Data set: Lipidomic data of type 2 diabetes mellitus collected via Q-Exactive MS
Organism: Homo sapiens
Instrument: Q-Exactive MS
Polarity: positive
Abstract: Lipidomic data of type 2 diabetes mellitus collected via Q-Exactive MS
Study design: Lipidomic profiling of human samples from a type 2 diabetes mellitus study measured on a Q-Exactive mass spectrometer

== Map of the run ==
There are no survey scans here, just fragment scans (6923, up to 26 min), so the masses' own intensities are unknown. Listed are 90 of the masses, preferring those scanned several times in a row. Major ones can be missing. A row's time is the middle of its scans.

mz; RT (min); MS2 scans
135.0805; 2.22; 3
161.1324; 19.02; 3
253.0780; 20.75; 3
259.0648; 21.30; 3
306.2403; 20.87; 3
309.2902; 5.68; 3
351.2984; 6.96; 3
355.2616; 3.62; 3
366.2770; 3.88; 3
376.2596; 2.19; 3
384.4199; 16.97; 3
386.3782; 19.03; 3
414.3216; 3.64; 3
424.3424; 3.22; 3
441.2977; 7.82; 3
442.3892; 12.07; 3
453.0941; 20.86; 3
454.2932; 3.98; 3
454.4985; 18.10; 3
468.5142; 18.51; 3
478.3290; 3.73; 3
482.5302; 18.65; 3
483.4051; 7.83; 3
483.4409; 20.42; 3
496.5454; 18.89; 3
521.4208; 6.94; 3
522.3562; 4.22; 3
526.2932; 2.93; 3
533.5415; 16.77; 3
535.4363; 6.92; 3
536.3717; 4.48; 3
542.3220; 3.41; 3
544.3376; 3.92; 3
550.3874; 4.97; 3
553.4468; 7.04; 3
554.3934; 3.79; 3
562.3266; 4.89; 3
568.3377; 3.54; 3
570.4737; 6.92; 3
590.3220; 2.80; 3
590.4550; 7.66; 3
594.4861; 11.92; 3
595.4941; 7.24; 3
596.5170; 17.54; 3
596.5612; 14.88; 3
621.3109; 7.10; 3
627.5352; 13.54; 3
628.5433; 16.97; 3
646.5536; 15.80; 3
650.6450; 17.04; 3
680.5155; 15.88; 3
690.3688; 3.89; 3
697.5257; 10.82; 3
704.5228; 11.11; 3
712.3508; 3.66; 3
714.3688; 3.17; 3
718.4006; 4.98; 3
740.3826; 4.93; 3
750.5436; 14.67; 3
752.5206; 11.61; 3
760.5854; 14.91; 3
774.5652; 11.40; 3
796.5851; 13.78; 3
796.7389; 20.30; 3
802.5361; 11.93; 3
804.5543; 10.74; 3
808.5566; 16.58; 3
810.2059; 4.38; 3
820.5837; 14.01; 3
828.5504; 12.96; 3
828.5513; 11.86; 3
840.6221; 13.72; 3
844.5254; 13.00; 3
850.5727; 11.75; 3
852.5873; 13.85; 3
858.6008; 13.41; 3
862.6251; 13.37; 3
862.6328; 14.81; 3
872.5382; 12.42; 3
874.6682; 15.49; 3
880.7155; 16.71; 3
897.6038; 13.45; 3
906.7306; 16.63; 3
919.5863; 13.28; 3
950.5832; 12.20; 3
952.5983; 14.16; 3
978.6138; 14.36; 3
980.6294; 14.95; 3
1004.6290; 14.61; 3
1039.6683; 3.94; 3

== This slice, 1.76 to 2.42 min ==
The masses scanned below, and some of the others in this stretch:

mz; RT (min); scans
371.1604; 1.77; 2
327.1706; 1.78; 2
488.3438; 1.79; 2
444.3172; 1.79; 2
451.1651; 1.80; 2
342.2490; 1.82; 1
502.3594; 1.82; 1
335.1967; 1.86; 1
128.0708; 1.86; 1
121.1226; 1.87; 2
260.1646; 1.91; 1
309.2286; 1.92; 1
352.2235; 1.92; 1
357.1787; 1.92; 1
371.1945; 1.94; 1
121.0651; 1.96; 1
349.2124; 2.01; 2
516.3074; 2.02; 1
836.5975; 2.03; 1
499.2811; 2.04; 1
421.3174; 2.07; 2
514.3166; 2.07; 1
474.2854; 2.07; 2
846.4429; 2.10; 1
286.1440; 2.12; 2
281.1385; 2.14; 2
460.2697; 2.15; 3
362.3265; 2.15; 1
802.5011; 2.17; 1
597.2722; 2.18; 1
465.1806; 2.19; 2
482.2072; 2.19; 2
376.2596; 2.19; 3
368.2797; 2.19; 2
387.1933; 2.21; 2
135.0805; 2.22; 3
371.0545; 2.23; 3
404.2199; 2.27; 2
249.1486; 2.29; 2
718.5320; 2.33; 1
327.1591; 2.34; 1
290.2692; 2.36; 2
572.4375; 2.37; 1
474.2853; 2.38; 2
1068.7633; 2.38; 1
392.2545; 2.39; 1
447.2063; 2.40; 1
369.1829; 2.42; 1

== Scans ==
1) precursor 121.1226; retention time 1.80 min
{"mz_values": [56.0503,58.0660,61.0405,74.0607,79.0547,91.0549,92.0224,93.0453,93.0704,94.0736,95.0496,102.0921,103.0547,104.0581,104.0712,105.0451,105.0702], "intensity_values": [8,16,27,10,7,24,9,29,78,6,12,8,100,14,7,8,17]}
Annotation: No annotation.

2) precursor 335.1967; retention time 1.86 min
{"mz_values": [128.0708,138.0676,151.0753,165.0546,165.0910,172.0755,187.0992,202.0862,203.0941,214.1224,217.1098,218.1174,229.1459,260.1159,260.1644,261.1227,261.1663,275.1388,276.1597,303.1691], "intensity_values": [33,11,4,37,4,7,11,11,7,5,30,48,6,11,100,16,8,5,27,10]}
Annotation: Best ion formula, uncertain: C18H27N2O4+.
Annotated peaks: 128.0708: C6H10NO2+ | 138.0676: C8H10O2+• | 151.0753: C9H11O2+ | 165.0546: C9H9O3+ | 165.0910: C10H13O2+ | 172.0755: C11H10NO+ | 187.0992: C12H13NO+• | 202.0862: C12H12NO2+ | 217.1098: C13H15NO2+• | 218.1174: C13H16NO2+ | 260.1159: C14H16N2O3+• | 276.1597: C16H22NO3+ (loss of C2H5NO)

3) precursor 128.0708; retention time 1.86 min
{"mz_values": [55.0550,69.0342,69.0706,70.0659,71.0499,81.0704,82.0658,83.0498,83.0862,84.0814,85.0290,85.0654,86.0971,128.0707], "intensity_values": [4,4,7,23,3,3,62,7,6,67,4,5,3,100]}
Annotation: Ion formula C6H10NO2+; adduct and structure open.
Annotated peaks: 55.0550: C4H7+ (loss of C2H3NO2) | 69.0342: C4H5O+ (loss of C2H5NO) | 69.0706: C5H9+ (loss of CHNO2) | 70.0659: C4H8N+ (loss of C2H2O2) | 71.0499: C4H7O+ (loss of C2H3NO) | 82.0658: C5H8N+ (loss of CH2O2) | 83.0498: C5H7O+ (loss of CH3NO) | 84.0814: C5H10N+ (loss of CO2) | 85.0290: C4H5O2+ (loss of C2H5N) | 85.0654: C5H9O+ (loss of HNCO) | 128.0707: C6H10NO2+ (precursor)

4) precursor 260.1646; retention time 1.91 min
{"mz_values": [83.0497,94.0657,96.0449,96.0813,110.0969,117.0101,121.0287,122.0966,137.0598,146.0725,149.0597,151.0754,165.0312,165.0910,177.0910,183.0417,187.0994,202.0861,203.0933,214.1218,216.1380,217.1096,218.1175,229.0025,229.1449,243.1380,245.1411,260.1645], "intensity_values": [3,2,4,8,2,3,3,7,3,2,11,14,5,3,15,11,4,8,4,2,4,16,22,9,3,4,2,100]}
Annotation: Likely formula C16H21NO2 ([M+H]+, ion C16H22NO2+).
Candidates for C16H21NO2 [M+H]+, with the chance of each: COc1ccc(C=CCC(C#N)C(C)C)cc1OC (in silico), p=0.08 | 2-(3,4-dimethoxyphenyl)-2-propan-2-ylpent-4-enenitrile, C=CCC(C#N)(c1ccc(OC)c(OC)c1)C(C)C, p=0.07 | other, p=0.85
Annotated peaks: 83.0497: C5H7O+ | 94.0657: C6H8N+ | 96.0449: C5H6NO+ | 96.0813: C6H10N+ | 110.0969: C7H12N+ | 121.0287: C7H5O2+ | 122.0966: C8H12N+ | 137.0598: C8H9O2+ | 149.0597: C9H9O2+ | 151.0754: C9H11O2+ | 165.0910: C10H13O2+ (loss of C6H9N) | 177.0910: C11H13O2+ (loss of C5H9N) | 187.0994: C12H13NO+• | 202.0861: C12H12NO2+ (loss of C4H10) | 218.1175: C13H16NO2+ (loss of C3H6) | 243.1380: C16H19O2+ (loss of NH3) | 260.1645: C16H22NO2+ (precursor)

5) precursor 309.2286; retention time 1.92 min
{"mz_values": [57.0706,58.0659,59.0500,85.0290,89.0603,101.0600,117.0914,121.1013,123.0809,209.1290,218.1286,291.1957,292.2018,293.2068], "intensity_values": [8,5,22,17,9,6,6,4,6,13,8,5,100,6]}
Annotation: Best ion formula, uncertain: C16H29N4O2+.

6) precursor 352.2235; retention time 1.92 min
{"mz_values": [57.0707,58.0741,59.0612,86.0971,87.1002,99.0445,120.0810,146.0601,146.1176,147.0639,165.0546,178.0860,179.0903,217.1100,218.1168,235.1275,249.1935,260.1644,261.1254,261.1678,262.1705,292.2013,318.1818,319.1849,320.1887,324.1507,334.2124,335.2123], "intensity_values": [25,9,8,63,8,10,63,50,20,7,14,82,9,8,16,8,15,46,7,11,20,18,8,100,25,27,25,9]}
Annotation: Small ions: 120.0810 C8H10N+, 99.0445 C5H7O2+, 86.0971 C5H12N+.

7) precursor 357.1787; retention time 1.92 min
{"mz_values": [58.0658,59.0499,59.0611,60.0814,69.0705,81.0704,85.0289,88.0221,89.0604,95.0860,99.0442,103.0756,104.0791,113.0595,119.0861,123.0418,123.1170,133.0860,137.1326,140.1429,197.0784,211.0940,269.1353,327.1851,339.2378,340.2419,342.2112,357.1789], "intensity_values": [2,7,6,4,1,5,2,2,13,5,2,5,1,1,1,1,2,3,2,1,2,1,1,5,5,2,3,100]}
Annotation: Small ions: 137.1326 C10H17+, 123.1170 C9H15+, 119.0861 C9H11+, 103.0756 C5H11O2+, 99.0442 C5H7O2+, 95.0860 C7H11+, 89.0604 C4H9O2+, 85.0289 C4H5O2+, 81.0704 C6H9+, 69.0705 C5H9+, 60.0814 C3H10N+, 59.0611 C2H7N2+, 59.0499 C3H7O+, 58.0658 C3H8N+. Tentative formulas, best first: C13H30N2O7P+ 0.28.

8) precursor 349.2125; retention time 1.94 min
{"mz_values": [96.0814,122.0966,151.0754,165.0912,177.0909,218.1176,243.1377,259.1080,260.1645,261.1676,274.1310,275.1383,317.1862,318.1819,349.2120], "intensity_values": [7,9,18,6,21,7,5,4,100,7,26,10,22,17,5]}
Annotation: Likely formula C19H28N2O4 ([M+H]+, ion C19H29N2O4+).

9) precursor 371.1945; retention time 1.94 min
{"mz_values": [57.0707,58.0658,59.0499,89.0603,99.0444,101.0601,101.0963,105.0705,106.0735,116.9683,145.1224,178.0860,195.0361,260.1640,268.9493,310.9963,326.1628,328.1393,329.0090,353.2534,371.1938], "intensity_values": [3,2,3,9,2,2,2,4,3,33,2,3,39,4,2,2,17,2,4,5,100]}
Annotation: Comes out with scan 8, and together they fit one molecule, C19H28N2O4, as [M+H]+ there and [M+Na]+ here. The ion is then C19H28N2NaO4+.

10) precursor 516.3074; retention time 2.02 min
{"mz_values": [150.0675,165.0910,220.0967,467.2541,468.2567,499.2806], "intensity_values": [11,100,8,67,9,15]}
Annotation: Best ion formula, uncertain: C28H42N3O6+.
Candidates for C28H38N2O6 [M+NH4]+, with the chance of each: simetride, CCCc1ccc(OCC(=O)N2CCN(C(=O)COc3ccc(CCC)cc3OC)CC2)c(OC)c1, p=0.10 | other, p=0.90
Annotated peaks: 150.0675: C7H8N3O+ | 165.0910: C10H13O2+ | 220.0967: C12H14NO3+ | 499.2806: C28H39N2O6+ (loss of NH3)

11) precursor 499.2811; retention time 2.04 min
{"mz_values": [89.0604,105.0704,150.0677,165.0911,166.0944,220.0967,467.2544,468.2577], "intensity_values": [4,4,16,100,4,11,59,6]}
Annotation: Best ion formula, uncertain: C28H39N2O6+.
Annotated peaks: 105.0704: C8H9+ | 150.0677: C9H10O2+• | 165.0911: C10H13O2+ | 220.0967: C12H14NO3+ | 467.2544: C27H35N2O5+ (loss of CH4O)

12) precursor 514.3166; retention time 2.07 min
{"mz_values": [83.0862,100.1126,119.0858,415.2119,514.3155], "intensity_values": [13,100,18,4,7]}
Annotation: Best ion formula, uncertain: C30H44NO6+.
Annotated peaks: 83.0862: C6H11+ | 100.1126: C6H14N+ | 119.0858: C9H11+ | 415.2119: C24H31O6+ (loss of C6H13N) | 514.3155: C30H44NO6+ (precursor)

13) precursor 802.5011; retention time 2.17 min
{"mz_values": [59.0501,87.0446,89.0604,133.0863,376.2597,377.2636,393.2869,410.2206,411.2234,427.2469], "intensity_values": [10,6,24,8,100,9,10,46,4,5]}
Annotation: Small ions: 133.0863 C6H13O3+, 89.0604 C4H9O2+, 87.0446 C4H7O2+.

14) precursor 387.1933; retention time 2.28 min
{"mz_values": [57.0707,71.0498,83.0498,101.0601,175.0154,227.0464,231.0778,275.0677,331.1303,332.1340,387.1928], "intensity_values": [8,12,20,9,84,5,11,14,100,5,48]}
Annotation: Best ion formula, uncertain: C21H27N2O5+.
Annotated peaks: 57.0707: C4H9+ | 71.0498: C4H7O+ | 83.0498: C5H7O+ | 101.0601: C5H9O2+ | 227.0464: C12H7N2O3+ | 231.0778: C12H11N2O3+ | 275.0677: C13H11N2O5+ | 331.1303: C17H19N2O5+ (loss of C4H8) | 387.1928: C21H27N2O5+ (precursor)

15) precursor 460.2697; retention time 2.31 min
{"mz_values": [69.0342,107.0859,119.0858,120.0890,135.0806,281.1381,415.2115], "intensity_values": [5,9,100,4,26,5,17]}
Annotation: Small ions: 135.0806 C9H11O+, 119.0858 C9H11+, 107.0859 C8H11+, 69.0342 C4H5O+.

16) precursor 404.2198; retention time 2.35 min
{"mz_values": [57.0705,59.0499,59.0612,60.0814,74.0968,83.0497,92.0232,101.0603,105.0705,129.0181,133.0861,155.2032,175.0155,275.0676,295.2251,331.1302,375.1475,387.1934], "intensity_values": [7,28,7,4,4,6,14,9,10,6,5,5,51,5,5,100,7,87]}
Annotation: Reads as metal adduct ion.

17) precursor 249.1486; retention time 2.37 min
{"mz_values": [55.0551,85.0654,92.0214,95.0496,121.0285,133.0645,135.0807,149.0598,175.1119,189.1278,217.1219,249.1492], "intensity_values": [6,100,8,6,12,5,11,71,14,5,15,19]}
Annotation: [M+H]+ of C15H20O3, probably 1-(4-ethoxyphenyl)-2-(1-methoxycyclobutyl)ethanone, CCOc1ccc(C(=O)CC2(OC)CCC2)cc1.
Candidates for C15H20O3 [M+H]+, with the chance of each: 1-(4-ethoxyphenyl)-2-(1-methoxycyclobutyl)ethanone, CCOc1ccc(C(=O)CC2(OC)CCC2)cc1, p=0.73 | other, p=0.27
Annotated peaks: 55.0551: C4H7+ | 85.0654: C5H9O+ (*C1(OC)CCC1) | 95.0496: C6H7O+ | 121.0285: C7H5O2+ | 133.0645: C9H9O+ | 135.0807: C9H11O+ | 149.0598: C9H9O2+ (*C(=O)c1ccc(OCC)cc1) | 175.1119: C12H15O+ (loss of C3H6O2) | 189.1278: C13H17O+ (loss of C2H4O2) | 249.1492: C15H21O3+ (precursor)

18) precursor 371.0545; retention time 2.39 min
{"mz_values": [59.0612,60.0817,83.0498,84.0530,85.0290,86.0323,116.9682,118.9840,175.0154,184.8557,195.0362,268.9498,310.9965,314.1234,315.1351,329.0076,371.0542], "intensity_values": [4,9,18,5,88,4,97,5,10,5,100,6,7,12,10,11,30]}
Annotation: Reads as metal adduct ion. A better scan would help confirm this.

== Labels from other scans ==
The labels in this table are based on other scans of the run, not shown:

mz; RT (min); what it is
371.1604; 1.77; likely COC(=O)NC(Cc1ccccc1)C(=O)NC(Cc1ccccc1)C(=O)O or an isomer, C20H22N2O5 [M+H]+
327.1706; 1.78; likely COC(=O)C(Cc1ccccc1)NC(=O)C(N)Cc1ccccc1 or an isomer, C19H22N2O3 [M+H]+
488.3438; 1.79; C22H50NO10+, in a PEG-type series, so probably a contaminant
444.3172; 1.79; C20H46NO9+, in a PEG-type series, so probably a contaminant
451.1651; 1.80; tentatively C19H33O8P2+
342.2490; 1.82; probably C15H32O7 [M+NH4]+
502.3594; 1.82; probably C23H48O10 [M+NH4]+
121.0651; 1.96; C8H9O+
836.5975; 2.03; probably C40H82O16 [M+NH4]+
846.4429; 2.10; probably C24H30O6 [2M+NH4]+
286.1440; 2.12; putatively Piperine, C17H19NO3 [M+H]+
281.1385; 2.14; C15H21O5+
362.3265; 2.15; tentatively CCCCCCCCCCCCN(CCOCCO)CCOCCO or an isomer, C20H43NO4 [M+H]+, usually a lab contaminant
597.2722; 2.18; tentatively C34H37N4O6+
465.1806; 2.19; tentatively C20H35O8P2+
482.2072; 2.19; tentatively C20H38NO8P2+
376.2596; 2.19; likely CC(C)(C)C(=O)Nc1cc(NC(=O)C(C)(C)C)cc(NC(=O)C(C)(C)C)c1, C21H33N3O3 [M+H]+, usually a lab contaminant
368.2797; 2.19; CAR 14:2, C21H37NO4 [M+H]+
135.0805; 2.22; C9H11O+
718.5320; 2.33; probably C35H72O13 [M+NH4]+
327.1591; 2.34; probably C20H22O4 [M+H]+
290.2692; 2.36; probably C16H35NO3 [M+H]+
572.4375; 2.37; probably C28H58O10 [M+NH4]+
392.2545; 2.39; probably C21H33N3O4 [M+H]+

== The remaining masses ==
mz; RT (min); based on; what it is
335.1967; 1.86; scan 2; tentatively C18H27N2O4+
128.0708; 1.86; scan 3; C6H10NO2+
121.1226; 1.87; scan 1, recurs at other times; unlabelled (perhaps background, or a peak's tail)
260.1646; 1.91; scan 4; probably C16H21NO2 [M+H]+
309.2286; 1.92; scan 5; tentatively C16H29N4O2+
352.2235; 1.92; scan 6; unlabelled
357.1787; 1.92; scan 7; unlabelled
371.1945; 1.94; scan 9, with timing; probably [M+Na]+ of the molecule that gives 349.2124 (C19H28N2O4)
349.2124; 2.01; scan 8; probably C19H28N2O4 [M+H]+
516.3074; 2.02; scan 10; tentatively C28H42N3O6+
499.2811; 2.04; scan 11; tentatively C28H39N2O6+
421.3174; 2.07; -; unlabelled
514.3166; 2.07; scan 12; tentatively C30H44NO6+
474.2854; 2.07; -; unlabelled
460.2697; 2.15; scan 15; unlabelled
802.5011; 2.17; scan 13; unlabelled
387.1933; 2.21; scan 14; tentatively C21H27N2O5+
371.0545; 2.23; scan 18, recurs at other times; probably a metal adduct ion (perhaps background, or a peak's tail)
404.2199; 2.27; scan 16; probably a metal adduct ion
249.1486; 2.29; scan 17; likely 1-(4-ethoxyphenyl)-2-(1-methoxycyclobutyl)ethanone, C15H20O3 [M+H]+
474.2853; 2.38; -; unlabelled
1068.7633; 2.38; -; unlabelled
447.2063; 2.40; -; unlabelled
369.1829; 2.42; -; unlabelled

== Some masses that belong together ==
- At 2.01 min, 2 masses probably come from one molecule, C19H28N2O4: 349.2124 [M+H]+ and 371.1945 [M+Na]+.